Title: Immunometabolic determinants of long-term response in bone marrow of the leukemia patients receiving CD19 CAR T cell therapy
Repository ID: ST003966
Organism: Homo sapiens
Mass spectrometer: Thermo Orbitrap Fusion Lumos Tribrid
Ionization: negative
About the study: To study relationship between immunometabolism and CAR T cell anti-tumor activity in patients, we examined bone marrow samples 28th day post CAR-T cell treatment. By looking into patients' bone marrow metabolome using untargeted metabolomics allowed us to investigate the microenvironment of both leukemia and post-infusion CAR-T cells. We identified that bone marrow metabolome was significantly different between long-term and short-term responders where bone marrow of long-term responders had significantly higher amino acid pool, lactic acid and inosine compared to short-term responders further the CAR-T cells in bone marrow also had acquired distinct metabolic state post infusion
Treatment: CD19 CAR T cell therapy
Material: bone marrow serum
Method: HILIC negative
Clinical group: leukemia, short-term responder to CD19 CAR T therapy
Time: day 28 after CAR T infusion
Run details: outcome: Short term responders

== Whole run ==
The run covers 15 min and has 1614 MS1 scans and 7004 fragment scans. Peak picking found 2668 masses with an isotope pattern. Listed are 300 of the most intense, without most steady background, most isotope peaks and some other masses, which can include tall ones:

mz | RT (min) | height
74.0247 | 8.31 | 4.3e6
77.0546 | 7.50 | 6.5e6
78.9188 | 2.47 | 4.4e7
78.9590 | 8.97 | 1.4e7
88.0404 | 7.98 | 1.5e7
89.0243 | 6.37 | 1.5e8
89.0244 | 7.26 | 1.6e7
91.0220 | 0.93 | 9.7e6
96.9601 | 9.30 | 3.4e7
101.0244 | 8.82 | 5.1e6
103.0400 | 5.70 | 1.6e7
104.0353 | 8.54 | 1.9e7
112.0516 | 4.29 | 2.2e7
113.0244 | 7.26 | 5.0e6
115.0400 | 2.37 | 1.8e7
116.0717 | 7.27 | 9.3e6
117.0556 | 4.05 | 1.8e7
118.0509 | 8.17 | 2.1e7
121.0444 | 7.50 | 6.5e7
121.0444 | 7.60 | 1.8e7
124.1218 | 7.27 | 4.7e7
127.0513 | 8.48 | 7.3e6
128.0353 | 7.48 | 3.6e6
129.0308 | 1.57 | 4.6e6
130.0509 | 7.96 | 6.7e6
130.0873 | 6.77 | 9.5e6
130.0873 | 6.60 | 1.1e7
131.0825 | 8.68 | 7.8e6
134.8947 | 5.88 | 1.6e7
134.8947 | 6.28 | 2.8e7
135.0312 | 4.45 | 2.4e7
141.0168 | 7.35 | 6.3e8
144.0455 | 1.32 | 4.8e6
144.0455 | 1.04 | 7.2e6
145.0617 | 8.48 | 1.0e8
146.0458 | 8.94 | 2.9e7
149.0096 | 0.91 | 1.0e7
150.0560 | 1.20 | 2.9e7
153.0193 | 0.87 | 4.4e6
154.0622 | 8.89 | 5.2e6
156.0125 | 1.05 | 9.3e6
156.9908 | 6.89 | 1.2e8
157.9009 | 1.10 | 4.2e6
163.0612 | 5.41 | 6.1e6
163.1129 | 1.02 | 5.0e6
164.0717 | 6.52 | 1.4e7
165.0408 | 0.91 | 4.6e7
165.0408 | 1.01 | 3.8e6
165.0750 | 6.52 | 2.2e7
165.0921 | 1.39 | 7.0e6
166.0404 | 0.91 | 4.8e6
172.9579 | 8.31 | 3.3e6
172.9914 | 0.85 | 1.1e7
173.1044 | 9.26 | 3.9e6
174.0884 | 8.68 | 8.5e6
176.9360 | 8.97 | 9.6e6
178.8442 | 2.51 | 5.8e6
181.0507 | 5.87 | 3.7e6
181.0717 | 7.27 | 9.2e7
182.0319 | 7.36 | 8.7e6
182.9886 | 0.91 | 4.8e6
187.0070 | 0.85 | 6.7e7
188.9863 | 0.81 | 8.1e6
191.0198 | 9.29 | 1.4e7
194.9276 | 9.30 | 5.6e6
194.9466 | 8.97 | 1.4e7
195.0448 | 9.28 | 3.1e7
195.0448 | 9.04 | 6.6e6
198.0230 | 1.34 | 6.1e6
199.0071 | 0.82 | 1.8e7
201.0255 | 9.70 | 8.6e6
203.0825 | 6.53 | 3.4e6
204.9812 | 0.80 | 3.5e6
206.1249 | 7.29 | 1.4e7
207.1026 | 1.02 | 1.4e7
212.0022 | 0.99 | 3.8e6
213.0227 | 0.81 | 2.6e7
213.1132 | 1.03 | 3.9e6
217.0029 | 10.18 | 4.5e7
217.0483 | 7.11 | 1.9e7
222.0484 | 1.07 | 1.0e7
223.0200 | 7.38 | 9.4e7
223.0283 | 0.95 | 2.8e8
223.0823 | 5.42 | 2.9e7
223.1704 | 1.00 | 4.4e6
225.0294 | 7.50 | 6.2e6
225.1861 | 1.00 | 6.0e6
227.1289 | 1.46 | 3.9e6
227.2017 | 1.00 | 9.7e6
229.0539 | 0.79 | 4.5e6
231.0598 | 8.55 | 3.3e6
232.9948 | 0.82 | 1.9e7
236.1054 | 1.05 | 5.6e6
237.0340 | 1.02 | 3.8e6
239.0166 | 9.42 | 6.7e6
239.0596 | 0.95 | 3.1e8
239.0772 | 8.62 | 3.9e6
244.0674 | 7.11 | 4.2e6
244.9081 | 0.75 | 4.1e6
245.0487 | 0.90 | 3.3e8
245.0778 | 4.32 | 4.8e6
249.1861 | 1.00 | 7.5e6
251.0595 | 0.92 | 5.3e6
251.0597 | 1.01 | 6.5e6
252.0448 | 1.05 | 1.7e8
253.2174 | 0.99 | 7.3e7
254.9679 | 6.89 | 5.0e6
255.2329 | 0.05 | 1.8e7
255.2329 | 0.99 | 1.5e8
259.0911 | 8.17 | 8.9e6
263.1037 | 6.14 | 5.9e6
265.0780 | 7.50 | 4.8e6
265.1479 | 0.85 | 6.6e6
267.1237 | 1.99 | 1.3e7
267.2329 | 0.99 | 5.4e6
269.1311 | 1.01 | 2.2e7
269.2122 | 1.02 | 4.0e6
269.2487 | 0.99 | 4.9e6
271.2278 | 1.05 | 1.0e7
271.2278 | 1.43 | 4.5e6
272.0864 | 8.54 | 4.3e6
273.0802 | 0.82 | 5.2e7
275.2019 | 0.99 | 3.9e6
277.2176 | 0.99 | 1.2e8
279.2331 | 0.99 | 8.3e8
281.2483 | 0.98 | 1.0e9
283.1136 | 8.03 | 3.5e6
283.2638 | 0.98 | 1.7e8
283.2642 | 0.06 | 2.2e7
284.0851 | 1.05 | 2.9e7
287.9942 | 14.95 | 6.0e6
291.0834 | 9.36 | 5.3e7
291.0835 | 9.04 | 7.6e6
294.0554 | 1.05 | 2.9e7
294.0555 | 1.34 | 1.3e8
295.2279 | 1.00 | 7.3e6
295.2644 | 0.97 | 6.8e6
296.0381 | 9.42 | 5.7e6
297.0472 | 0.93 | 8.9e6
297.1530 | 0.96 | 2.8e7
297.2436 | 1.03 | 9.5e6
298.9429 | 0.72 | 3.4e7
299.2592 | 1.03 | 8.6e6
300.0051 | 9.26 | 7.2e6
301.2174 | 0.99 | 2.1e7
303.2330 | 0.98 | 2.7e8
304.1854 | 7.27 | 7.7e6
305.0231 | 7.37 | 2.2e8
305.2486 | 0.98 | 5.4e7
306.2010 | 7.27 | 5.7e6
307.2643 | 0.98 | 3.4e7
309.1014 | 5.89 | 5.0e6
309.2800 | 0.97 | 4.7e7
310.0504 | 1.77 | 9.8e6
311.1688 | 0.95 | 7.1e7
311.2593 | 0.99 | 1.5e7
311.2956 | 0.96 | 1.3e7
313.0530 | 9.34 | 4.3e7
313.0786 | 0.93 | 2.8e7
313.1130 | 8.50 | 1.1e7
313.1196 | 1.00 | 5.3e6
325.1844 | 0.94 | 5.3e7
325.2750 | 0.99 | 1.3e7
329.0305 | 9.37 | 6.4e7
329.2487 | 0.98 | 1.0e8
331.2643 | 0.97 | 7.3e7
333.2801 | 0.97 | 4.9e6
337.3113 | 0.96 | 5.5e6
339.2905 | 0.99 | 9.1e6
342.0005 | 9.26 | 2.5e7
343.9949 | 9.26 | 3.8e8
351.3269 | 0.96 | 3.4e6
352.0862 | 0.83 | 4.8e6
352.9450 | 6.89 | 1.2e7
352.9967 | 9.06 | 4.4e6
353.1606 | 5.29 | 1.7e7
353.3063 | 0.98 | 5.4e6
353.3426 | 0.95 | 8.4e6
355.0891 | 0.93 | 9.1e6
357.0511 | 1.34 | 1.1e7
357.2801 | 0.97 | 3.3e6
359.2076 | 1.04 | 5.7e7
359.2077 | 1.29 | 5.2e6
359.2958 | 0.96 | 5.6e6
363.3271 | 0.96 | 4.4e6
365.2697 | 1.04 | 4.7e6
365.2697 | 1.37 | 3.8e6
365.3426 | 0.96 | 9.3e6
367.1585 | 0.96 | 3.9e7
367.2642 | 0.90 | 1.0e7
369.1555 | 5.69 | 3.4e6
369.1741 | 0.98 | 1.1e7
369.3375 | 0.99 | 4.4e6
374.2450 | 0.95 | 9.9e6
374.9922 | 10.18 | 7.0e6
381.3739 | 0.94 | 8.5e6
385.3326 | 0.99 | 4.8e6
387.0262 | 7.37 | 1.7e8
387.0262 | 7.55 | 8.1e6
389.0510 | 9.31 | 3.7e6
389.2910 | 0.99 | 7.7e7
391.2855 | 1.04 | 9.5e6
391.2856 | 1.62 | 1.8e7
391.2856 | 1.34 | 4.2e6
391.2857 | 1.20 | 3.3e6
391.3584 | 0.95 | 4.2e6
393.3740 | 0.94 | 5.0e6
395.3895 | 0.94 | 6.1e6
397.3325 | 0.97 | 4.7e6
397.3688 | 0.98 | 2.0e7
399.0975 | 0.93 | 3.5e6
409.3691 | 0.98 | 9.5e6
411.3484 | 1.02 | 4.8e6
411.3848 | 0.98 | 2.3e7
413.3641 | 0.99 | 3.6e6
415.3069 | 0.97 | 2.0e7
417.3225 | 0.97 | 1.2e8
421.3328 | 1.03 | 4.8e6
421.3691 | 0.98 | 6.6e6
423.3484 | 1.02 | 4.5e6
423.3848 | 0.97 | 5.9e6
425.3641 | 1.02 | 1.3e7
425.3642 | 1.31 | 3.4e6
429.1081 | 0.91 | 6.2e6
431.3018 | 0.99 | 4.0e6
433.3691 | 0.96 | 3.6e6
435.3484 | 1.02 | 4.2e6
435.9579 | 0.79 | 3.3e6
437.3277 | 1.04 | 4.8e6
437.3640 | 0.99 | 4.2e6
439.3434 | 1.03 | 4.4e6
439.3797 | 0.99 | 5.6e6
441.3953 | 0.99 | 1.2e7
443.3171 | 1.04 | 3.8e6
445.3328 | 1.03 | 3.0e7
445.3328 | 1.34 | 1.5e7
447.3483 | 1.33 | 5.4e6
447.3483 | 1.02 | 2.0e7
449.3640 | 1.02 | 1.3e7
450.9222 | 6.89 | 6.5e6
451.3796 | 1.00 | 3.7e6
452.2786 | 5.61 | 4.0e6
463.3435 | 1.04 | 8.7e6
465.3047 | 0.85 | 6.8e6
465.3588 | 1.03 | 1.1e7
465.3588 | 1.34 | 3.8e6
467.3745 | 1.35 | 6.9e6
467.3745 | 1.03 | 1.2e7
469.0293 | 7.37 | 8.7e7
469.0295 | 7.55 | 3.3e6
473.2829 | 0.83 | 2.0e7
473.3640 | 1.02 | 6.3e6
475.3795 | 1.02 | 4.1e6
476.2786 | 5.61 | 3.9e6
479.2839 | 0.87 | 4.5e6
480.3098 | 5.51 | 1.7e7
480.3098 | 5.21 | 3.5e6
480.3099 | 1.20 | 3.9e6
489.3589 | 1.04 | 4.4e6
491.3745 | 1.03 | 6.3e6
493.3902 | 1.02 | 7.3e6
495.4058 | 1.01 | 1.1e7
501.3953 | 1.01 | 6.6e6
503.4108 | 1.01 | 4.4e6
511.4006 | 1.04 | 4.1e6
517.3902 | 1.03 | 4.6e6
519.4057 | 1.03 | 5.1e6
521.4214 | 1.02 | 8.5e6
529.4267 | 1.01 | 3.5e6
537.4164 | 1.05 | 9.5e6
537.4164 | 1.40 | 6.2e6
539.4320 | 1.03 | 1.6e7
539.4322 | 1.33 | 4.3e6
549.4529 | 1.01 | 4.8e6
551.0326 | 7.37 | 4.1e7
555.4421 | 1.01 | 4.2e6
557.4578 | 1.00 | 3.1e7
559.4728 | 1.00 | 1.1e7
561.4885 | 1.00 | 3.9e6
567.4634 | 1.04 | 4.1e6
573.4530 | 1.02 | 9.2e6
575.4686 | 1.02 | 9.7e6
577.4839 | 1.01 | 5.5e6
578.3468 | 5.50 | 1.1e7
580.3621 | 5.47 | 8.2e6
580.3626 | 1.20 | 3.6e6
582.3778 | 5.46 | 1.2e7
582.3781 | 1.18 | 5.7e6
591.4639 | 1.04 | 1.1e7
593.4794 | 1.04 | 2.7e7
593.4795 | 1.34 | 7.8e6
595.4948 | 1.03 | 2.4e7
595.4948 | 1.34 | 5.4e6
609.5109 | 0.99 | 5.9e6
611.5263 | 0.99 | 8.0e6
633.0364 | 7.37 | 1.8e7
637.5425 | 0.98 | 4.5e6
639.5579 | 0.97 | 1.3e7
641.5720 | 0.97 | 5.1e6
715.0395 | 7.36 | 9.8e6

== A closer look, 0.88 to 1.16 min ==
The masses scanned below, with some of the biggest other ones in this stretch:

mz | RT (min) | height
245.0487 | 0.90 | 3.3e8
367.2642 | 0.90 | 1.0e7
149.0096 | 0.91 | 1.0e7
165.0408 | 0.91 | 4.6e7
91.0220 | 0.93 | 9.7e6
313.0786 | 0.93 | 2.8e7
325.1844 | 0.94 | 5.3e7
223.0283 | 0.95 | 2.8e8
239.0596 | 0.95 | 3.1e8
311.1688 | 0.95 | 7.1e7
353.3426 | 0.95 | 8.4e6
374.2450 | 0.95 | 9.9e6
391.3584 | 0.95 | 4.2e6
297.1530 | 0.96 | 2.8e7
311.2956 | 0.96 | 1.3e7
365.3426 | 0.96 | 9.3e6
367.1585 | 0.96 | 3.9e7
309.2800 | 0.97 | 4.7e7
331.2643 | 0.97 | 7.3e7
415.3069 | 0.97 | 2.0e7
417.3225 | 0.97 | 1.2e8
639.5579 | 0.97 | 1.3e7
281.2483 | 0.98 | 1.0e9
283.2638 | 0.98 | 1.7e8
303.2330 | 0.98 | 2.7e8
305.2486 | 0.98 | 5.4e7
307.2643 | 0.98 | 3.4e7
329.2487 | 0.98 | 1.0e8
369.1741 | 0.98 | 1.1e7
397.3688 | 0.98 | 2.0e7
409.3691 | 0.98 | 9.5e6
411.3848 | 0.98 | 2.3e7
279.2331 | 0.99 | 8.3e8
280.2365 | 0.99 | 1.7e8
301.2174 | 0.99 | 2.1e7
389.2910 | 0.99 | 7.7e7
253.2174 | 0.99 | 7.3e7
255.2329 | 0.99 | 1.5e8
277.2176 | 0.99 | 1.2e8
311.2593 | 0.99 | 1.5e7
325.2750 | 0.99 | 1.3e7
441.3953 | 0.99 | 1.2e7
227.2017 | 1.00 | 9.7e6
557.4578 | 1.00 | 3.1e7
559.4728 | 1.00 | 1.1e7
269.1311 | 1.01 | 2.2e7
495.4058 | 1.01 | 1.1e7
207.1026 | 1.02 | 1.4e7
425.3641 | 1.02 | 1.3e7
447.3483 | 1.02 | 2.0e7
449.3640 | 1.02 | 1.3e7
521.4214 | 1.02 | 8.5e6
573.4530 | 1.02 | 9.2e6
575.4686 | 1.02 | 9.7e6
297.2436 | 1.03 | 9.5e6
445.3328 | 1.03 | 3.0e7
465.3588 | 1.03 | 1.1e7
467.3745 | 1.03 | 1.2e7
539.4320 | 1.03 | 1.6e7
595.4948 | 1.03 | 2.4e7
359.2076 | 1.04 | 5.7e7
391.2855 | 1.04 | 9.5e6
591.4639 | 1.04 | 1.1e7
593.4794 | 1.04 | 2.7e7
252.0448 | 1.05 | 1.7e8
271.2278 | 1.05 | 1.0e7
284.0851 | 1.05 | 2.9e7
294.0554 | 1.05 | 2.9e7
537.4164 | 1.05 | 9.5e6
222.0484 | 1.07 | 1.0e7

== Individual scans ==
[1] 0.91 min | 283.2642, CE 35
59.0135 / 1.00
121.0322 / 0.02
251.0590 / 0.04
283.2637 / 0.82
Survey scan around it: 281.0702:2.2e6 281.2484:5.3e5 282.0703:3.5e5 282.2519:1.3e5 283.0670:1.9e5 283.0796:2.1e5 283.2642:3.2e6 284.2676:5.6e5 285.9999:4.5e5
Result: Ion C18H35O2-, likely [M-H]- of C18H36O2; structure open.
Assigned peaks:
- 59.0135 C2H3O2-
- 283.2637 C18H35O2- precursor
Possible structures for C18H36O2 [M-H]- (probability):
- Palmityl acetate, CCCCCCCCCCCCCCCCOC(C)=O, p=0.32
- other, p=0.68

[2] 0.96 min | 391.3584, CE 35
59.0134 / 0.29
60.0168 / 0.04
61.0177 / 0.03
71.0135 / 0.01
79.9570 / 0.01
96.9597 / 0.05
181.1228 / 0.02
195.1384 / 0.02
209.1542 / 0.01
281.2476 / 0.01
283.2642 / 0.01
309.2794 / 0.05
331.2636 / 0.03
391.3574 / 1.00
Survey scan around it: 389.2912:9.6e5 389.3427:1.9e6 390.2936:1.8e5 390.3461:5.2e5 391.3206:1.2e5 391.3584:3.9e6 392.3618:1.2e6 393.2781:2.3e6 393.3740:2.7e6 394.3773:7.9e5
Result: Tentative composition C26H47O2-.
Assigned peaks:
- 59.0134 C2H3O2-
- 181.1228 C11H17O2-
- 195.1384 C12H19O2-
- 281.2476 C18H33O2-
- 309.2794 C20H37O2- (C6H10 lost)
- 391.3574 C26H47O2- precursor

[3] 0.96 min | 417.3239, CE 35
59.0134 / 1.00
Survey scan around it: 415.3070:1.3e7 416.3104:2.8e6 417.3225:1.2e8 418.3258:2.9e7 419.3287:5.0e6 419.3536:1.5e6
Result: The ion is C23H45O6-. This scan alone may not settle the call.
Assigned peaks:
- 59.0134 C2H3O2-

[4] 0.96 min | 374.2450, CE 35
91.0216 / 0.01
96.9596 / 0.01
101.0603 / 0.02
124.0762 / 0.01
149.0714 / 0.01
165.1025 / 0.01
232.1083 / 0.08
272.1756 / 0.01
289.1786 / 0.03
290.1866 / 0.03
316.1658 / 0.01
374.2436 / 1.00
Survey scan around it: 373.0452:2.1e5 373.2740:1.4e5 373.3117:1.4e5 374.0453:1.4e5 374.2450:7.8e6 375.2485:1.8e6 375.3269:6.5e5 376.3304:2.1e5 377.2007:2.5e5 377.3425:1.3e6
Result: Ion C21H32N3O3-, likely [M-H]- of C21H33N3O3; structure open.
Assigned peaks:
- 101.0603 C5H9O2-
- 124.0762 C7H10NO-
- 149.0714 C8H9N2O-
- 165.1025 C9H13N2O-
- 232.1083 C12H14N3O2-
- 272.1756 C16H22N3O-
- 290.1866 C16H24N3O2- (C5H8O lost)
- 316.1658 C17H22N3O3- (C4H10 lost)
- 374.2436 C21H32N3O3- precursor
Possible structures for C21H33N3O3 [M-H]- (probability):
- CC(C)(C)C(=O)Nc1cc(NC(=O)C(C)(C)C)cc(NC(=O)C(C)(C)C)c1, p=0.26
- CC(C)(C)C(=O)Nc1ccc(NC(=O)C(C)(C)C)c(NC(=O)C(C)(C)C)c1, p=0.08
- CC(C)CC(=O)Nc1cc(NC(=O)C(C)(C)C)cc(NC(=O)C(C)(C)C)c1, p=0.04
- CC(C)(C)C(=O)Cc1nc(CC(=O)C(C)(C)C)nc(CC(=O)C(C)(C)C)n1 (in silico), p=0.03
- N-[3,5-bis(2-methylbutanoylamino)phenyl]-2-methylbutanamide, CCC(C)C(=O)Nc1cc(NC(=O)C(C)CC)cc(NC(=O)C(C)CC)c1, p=0.03
- other, p=0.56

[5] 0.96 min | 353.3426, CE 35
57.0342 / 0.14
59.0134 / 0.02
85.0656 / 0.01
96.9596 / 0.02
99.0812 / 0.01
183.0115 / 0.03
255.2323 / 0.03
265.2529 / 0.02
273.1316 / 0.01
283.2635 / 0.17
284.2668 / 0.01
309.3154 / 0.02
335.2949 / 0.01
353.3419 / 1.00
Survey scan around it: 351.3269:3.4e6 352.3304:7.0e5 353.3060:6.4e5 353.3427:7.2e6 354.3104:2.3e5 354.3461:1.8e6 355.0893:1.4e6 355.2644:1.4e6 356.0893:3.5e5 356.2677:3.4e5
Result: The ion is C23H45O2-.
Assigned peaks:
- 57.0342 C3H5O-
- 59.0134 C2H3O2-
- 85.0656 C5H9O-
- 99.0812 C6H11O-
- 255.2323 C16H31O2- (C7H14 lost)
- 265.2529 C18H33O- (C5H12O lost)
- 283.2635 C18H35O2- (C5H10 lost)
- 309.3154 C21H41O- (C2H4O lost)
- 353.3419 C23H45O2- precursor

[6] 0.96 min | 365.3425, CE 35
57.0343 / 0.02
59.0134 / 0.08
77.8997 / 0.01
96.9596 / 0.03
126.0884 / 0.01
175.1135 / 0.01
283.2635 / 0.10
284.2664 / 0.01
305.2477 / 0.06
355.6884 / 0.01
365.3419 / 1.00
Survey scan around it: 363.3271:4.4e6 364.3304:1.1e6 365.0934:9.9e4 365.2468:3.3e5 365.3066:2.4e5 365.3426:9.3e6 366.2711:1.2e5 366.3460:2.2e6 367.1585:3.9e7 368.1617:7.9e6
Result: Ion C24H45O2-, likely [M-H]- of C24H46O2; structure open.
Assigned peaks:
- 57.0343 C3H5O-
- 59.0134 C2H3O2-
- 283.2635 C18H35O2- (C6H10 lost)
- 365.3419 C24H45O2- precursor

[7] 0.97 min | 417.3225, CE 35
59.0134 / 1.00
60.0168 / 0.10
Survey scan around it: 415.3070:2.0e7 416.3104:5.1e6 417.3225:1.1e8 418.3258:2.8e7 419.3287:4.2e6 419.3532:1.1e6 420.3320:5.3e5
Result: The ion is C23H45O6-.
Assigned peaks:
- 59.0134 C2H3O2-

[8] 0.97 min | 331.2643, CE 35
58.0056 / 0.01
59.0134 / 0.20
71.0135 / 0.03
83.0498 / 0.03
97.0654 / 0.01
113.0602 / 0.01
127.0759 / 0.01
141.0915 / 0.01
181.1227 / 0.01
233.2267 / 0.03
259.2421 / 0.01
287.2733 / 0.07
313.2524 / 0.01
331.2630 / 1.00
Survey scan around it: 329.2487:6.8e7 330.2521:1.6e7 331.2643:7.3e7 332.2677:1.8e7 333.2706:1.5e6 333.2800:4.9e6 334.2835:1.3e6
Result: A weak lead: FA 22:4, C22H36O2, [M-H]-.
Assigned peaks:
- 59.0134 C2H3O2-
- 71.0135 C3H3O2-
- 83.0498 C5H7O-
- 97.0654 C6H9O-
- 127.0759 C7H11O2-
- 141.0915 C8H13O2-
- 181.1227 C11H17O2-
- 233.2267 C17H29- (C5H6O2 lost)
- 259.2421 C19H31- (C3H4O2 lost)
- 287.2733 C21H35- (CO2 lost)
- 331.2630 C22H35O2- precursor

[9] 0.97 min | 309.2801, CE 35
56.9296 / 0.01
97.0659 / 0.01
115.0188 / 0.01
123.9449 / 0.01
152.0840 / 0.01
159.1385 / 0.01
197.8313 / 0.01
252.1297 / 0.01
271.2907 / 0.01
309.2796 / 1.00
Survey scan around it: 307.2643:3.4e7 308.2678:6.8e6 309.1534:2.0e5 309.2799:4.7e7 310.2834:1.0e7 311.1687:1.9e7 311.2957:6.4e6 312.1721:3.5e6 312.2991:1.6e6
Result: Ion C20H37O2-, likely [M-H]- of C20H38O2; structure open.

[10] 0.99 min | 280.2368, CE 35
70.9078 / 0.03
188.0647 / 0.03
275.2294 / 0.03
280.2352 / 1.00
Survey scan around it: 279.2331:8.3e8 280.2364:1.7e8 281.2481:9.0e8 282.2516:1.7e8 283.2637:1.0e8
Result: Tentative composition C18H31O2-. The selected precursor is its M+1 isotope peak.

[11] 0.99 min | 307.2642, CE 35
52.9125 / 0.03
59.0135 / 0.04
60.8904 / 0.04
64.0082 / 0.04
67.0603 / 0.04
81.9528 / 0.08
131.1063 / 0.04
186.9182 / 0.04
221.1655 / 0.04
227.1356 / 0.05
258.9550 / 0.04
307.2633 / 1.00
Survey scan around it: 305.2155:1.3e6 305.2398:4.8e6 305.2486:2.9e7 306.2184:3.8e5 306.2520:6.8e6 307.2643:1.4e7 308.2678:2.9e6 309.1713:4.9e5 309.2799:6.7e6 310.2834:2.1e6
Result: The ion is C20H35O2-. This scan alone may not settle the call.

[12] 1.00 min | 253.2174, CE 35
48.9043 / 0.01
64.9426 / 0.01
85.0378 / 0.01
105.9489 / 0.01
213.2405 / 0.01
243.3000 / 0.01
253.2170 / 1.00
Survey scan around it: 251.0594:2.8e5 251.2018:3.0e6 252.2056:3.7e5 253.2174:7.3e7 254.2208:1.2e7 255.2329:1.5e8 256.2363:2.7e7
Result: Tentative composition C16H29O2-.

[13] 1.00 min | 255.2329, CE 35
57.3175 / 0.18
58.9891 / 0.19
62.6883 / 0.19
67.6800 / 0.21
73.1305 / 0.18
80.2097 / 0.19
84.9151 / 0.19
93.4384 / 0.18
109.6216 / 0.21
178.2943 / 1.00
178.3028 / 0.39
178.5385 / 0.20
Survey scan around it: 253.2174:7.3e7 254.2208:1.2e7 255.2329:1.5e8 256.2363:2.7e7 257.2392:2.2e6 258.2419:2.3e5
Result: Tentative composition C16H31O2-. This scan alone may not settle the call. Some main peaks are unassigned, so the spectrum may be mixed.

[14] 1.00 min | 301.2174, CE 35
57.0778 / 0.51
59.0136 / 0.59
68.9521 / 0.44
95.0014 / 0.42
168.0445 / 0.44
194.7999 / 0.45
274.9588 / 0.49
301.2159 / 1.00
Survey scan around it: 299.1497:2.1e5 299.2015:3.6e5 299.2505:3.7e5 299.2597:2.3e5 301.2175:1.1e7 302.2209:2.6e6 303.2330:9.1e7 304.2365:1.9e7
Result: Tentative composition C20H29O2-. Some main peaks are unassigned, so the spectrum may be mixed.

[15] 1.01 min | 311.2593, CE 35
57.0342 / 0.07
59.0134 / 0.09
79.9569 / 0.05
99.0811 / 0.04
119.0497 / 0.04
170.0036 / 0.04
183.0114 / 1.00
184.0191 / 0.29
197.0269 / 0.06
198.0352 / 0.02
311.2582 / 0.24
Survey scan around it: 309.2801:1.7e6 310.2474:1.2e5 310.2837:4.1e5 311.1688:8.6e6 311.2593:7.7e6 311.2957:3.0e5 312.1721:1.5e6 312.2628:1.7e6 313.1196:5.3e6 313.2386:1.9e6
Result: The ion is C19H35O3-. This scan alone may not settle the call. Some main peaks are unassigned, so the spectrum may be mixed. The spectrum may be mixed.

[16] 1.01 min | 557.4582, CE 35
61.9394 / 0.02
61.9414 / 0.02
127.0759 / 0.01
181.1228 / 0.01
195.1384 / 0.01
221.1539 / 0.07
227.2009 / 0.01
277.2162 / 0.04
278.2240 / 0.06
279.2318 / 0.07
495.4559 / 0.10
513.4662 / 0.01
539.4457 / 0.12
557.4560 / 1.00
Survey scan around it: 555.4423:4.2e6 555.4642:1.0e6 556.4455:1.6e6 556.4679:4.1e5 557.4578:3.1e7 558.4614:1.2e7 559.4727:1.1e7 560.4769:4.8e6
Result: The ion is C36H61O4-.
Assigned peaks:
- 127.0759 C7H11O2-
- 181.1228 C11H17O2-
- 195.1384 C12H19O2-
- 221.1539 C14H21O2-
- 227.2009 C14H27O2-
- 277.2162 C18H29O2-
- 278.2240 C18H30O2-•
- 279.2318 C18H31O2-
- 495.4559 C35H59O- (CH2O3 lost)
- 513.4662 C35H61O2- (CO2 lost)
- 539.4457 C36H59O3- (H2O lost)
- 557.4560 C36H61O4- precursor

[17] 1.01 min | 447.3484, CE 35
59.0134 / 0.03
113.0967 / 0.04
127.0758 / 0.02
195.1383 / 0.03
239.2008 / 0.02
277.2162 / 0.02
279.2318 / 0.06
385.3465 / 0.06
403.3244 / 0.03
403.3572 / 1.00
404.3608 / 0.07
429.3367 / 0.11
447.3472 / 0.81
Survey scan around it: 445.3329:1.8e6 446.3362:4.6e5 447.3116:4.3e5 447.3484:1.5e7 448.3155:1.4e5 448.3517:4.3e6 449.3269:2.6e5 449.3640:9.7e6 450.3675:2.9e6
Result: The ion is C28H47O4-. Likely class: Fatty Acyls.
Assigned peaks:
- 279.2318 C18H31O2-
- 385.3465 C27H45O- (CH2O3 lost)
- 403.3572 C27H47O2- (CO2 lost)
- 447.3472 C28H47O4- precursor

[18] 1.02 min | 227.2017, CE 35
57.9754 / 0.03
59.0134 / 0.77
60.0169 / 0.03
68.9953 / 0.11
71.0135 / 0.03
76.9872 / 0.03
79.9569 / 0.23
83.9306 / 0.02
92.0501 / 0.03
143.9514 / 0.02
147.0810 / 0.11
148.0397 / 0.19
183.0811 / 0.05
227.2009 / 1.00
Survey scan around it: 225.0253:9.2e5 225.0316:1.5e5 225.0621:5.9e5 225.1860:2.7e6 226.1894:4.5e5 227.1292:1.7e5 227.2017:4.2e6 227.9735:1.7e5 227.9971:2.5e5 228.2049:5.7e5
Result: Ion C14H27O2-, likely [M-H]- of C14H28O2; structure open. Likely class: Fatty Acyls.
Assigned peaks:
- 59.0134 C2H3O2-
- 71.0135 C3H3O2-
- 227.2009 C14H27O2- precursor

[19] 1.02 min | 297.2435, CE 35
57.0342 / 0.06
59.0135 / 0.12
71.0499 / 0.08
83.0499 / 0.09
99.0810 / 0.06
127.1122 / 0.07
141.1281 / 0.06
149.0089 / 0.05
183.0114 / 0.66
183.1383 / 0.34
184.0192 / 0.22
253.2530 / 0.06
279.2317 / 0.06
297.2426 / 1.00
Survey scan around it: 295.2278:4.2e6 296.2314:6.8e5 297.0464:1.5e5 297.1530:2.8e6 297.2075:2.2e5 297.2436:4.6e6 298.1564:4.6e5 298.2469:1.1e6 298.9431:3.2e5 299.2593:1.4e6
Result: The ion is C18H33O3-. Possibly formed in the source.

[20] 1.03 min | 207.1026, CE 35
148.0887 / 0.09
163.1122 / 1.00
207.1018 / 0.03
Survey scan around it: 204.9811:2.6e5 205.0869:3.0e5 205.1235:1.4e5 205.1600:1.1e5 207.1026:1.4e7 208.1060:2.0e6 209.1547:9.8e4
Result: Ion C12H15O3-, likely [M-H]- of C12H16O3; structure open.
Assigned peaks:
- 163.1122 C11H15O- (CO2 lost)
- 207.1018 C12H15O3- precursor

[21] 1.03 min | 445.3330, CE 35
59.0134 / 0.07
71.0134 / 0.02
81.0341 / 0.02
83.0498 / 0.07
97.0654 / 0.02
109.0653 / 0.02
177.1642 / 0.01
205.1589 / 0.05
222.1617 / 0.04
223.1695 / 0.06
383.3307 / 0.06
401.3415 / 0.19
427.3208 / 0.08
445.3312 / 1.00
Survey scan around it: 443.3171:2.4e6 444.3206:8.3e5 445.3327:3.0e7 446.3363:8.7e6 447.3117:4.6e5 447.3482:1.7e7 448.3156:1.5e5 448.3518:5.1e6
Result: Ion C28H45O4-, likely [M-H]- of C28H46O4; structure open.
Assigned peaks:
- 59.0134 C2H3O2-
- 71.0134 C3H3O2-
- 81.0341 C5H5O-
- 83.0498 C5H7O-
- 97.0654 C6H9O-
- 109.0653 C7H9O-
- 177.1642 C13H21-
- 205.1589 C14H21O-
- 222.1617 C14H22O2-•
- 223.1695 C14H23O2-
- 383.3307 C27H43O- (CH2O3 lost)
- 401.3415 C27H45O2- (CO2 lost)
- 427.3208 C28H43O3- (H2O lost)
- 445.3312 C28H45O4- precursor

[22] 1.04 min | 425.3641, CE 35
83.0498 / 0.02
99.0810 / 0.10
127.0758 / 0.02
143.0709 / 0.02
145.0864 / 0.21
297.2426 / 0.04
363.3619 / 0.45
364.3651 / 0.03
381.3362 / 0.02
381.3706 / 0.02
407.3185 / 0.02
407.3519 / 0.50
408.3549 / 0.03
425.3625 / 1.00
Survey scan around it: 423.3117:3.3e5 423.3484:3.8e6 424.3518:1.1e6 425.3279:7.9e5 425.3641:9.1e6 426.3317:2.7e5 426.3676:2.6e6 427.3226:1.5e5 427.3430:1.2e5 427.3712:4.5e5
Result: Ion C26H49O4-, likely [M-H]- of C26H50O4; structure open. Likely class: Fatty Acyls.
Assigned peaks:
- 83.0498 C5H7O-
- 99.0810 C6H11O-
- 127.0758 C7H11O2-
- 145.0864 C7H13O3-
- 297.2426 C18H33O3-
- 363.3619 C25H47O- (CH2O3 lost)
- 407.3519 C26H47O3- (H2O lost)
- 425.3625 C26H49O4- precursor
Possible structures for C26H50O4 [M-H]- (probability):
- Hexacosanedioate, O=C(O)CCCCCCCCCCCCCCCCCCCCCCCCC(=O)O, p=0.23
- other, p=0.77

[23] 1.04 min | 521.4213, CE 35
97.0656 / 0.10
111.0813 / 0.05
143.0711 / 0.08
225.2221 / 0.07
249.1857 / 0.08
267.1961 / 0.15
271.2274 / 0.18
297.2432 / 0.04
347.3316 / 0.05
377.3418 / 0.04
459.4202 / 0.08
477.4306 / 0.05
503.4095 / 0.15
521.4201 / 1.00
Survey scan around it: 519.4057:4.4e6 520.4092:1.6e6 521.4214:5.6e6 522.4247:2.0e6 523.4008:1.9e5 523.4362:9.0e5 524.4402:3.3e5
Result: Ion C32H57O5-, likely [M-H]- of C32H58O5; structure open.
Assigned peaks:
- 97.0656 C6H9O-
- 111.0813 C7H11O-
- 143.0711 C7H11O3-
- 225.2221 C15H29O-
- 249.1857 C16H25O2-
- 267.1961 C16H27O3-
- 271.2274 C16H31O3-
- 377.3418 C25H45O2-
- 503.4095 C32H55O4- (H2O lost)
- 521.4201 C32H57O5- precursor

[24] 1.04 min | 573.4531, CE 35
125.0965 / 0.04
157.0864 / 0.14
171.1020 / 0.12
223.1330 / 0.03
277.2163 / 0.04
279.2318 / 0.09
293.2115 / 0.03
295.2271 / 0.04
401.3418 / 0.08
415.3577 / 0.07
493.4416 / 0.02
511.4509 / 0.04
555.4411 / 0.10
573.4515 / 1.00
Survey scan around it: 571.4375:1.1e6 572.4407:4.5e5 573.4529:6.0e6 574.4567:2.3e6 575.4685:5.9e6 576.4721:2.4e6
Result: A weak lead: FA 36:5;O3, C36H62O5, [M-H]-.
Assigned peaks:
- 125.0965 C8H13O-
- 157.0864 C8H13O3-
- 171.1020 C9H15O3-
- 223.1330 C13H19O3-
- 277.2163 C18H29O2-
- 279.2318 C18H31O2-
- 293.2115 C18H29O3-
- 295.2271 C18H31O3-
- 401.3418 C27H45O2-
- 511.4509 C35H59O2- (CH2O3 lost)
- 573.4515 C36H61O5- precursor

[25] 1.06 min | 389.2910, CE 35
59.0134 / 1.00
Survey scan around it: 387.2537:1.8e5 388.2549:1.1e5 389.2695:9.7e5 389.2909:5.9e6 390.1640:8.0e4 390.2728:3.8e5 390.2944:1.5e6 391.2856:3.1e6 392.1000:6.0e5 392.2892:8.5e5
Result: The ion is C21H41O6-. This scan alone may not settle the call.
Assigned peaks:
- 59.0134 C2H3O2-

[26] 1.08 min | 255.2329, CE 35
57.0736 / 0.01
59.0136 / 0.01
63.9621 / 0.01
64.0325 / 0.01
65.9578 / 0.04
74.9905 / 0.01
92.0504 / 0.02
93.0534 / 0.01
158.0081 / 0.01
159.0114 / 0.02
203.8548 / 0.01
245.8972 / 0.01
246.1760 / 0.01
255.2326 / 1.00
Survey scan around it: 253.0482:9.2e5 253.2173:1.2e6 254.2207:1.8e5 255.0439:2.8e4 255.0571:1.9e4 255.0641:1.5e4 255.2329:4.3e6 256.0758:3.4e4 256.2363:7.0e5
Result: The ion is C16H31O2-.

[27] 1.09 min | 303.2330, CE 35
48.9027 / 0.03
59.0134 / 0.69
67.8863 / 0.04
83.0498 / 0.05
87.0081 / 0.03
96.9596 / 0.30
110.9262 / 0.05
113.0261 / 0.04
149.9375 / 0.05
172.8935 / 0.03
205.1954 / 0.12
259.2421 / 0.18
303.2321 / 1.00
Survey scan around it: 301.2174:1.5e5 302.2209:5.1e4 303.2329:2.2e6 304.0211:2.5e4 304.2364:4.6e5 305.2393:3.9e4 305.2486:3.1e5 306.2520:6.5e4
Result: Ion C20H31O2-, likely [M-H]- of C20H32O2; structure open. Likely class: Fatty Acyls.
Assigned peaks:
- 59.0134 C2H3O2-
- 83.0498 C5H7O-
- 205.1954 C15H25- (C5H6O2 lost)
- 259.2421 C19H31- (CO2 lost)
- 303.2321 C20H31O2- precursor

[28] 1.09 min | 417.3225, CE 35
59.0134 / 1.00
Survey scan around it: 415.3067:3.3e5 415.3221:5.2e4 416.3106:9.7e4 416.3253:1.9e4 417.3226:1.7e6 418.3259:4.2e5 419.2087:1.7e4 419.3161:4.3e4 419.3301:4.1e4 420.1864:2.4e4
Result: The ion is C23H45O6-. This scan alone may not settle the call.
Assigned peaks:
- 59.0134 C2H3O2-

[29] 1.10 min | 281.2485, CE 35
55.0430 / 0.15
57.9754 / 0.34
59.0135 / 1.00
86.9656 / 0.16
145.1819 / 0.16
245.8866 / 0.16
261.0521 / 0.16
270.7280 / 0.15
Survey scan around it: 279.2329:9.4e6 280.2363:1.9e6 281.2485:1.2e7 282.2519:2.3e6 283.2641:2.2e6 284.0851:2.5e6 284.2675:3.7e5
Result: Tentative composition C18H33O2-. Some main peaks are unassigned, so the spectrum may be mixed.

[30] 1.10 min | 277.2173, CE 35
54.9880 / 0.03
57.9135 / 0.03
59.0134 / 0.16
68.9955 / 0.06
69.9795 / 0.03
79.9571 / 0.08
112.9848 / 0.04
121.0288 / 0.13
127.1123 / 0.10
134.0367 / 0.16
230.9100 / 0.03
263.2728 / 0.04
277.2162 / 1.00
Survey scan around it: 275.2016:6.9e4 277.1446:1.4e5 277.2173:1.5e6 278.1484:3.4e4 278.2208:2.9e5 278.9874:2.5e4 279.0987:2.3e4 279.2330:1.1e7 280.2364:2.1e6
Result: The ion is C18H29O2-. This scan alone may not settle the call.

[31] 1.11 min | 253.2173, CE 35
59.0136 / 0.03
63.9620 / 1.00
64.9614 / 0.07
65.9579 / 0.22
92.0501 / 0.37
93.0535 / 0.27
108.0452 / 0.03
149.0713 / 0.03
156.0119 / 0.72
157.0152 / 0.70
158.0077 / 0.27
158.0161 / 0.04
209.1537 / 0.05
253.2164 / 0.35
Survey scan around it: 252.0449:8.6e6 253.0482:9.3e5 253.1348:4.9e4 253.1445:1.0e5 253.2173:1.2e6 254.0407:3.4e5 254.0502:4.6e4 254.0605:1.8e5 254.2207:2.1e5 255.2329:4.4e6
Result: The ion is C16H29O2-. Possibly formed in the source. Some main peaks are unassigned, so the spectrum may be mixed.

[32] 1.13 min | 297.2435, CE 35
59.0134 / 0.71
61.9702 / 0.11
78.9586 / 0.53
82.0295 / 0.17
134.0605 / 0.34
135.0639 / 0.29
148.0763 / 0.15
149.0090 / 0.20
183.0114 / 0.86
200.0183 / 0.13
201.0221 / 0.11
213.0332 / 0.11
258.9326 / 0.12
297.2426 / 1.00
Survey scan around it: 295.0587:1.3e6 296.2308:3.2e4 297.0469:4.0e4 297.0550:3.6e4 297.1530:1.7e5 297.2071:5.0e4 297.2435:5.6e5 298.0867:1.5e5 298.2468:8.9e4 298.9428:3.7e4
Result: The ion is C18H33O3-. Some main peaks are unassigned, so the spectrum may be mixed.

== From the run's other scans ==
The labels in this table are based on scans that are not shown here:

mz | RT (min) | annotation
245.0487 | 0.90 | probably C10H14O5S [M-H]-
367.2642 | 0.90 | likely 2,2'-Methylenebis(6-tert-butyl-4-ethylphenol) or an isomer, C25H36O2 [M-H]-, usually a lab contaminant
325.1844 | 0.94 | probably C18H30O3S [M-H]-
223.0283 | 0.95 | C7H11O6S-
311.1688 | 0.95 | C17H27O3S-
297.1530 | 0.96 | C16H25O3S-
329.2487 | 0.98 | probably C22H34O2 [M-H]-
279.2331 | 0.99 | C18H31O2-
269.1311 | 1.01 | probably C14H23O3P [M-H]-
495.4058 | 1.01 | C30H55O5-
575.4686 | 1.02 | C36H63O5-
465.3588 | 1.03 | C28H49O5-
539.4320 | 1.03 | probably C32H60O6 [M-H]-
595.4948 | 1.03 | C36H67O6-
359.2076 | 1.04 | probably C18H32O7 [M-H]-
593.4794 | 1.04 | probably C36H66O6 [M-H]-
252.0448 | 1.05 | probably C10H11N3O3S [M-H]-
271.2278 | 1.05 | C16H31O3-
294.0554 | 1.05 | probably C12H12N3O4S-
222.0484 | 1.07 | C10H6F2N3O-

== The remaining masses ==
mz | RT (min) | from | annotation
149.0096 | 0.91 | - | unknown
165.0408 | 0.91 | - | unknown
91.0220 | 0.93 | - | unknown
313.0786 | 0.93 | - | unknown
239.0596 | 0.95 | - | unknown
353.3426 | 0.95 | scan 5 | C23H45O2-
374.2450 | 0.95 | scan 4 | probably C21H33N3O3 [M-H]-
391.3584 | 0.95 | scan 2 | tentatively C26H47O2-
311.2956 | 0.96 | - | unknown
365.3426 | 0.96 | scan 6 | probably C24H46O2 [M-H]-
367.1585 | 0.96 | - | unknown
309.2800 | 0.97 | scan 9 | probably C20H38O2 [M-H]-
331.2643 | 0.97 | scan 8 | tentatively FA 22:4, C22H36O2 [M-H]-
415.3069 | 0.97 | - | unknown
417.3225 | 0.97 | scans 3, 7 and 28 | probably C23H45O6-
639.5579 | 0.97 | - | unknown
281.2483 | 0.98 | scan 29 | tentatively C18H33O2- (the spectrum may be mixed)
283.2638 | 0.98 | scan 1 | probably C18H36O2 [M-H]-
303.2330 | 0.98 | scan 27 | probably C20H32O2 [M-H]-
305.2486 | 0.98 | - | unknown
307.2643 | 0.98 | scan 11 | probably C20H35O2-
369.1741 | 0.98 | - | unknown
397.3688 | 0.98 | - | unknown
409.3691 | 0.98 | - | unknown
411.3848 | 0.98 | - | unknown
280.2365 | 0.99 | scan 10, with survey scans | probably an isotope peak of 279.2331
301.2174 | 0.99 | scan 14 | tentatively C20H29O2- (the spectrum may be mixed)
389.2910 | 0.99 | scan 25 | probably C21H41O6-
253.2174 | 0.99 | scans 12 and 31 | tentatively C16H29O2-
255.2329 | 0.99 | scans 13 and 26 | tentatively C16H31O2- (the spectrum may be mixed)
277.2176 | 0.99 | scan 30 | probably C18H29O2-
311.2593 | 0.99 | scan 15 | probably C19H35O3- (the spectrum may be mixed)
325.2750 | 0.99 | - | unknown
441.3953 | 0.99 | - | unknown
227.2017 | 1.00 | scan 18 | probably C14H28O2 [M-H]-
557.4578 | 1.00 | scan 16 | C36H61O4-
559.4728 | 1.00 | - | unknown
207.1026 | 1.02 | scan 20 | probably C12H16O3 [M-H]-
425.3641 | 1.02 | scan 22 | probably C26H50O4 [M-H]-
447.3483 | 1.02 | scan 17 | C28H47O4-
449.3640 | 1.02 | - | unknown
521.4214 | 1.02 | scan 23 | probably C32H58O5 [M-H]-
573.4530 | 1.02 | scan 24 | tentatively FA 36:5;O3, C36H62O5 [M-H]-
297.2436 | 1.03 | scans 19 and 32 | probably C18H33O3-
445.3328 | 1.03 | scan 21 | probably C28H46O4 [M-H]-
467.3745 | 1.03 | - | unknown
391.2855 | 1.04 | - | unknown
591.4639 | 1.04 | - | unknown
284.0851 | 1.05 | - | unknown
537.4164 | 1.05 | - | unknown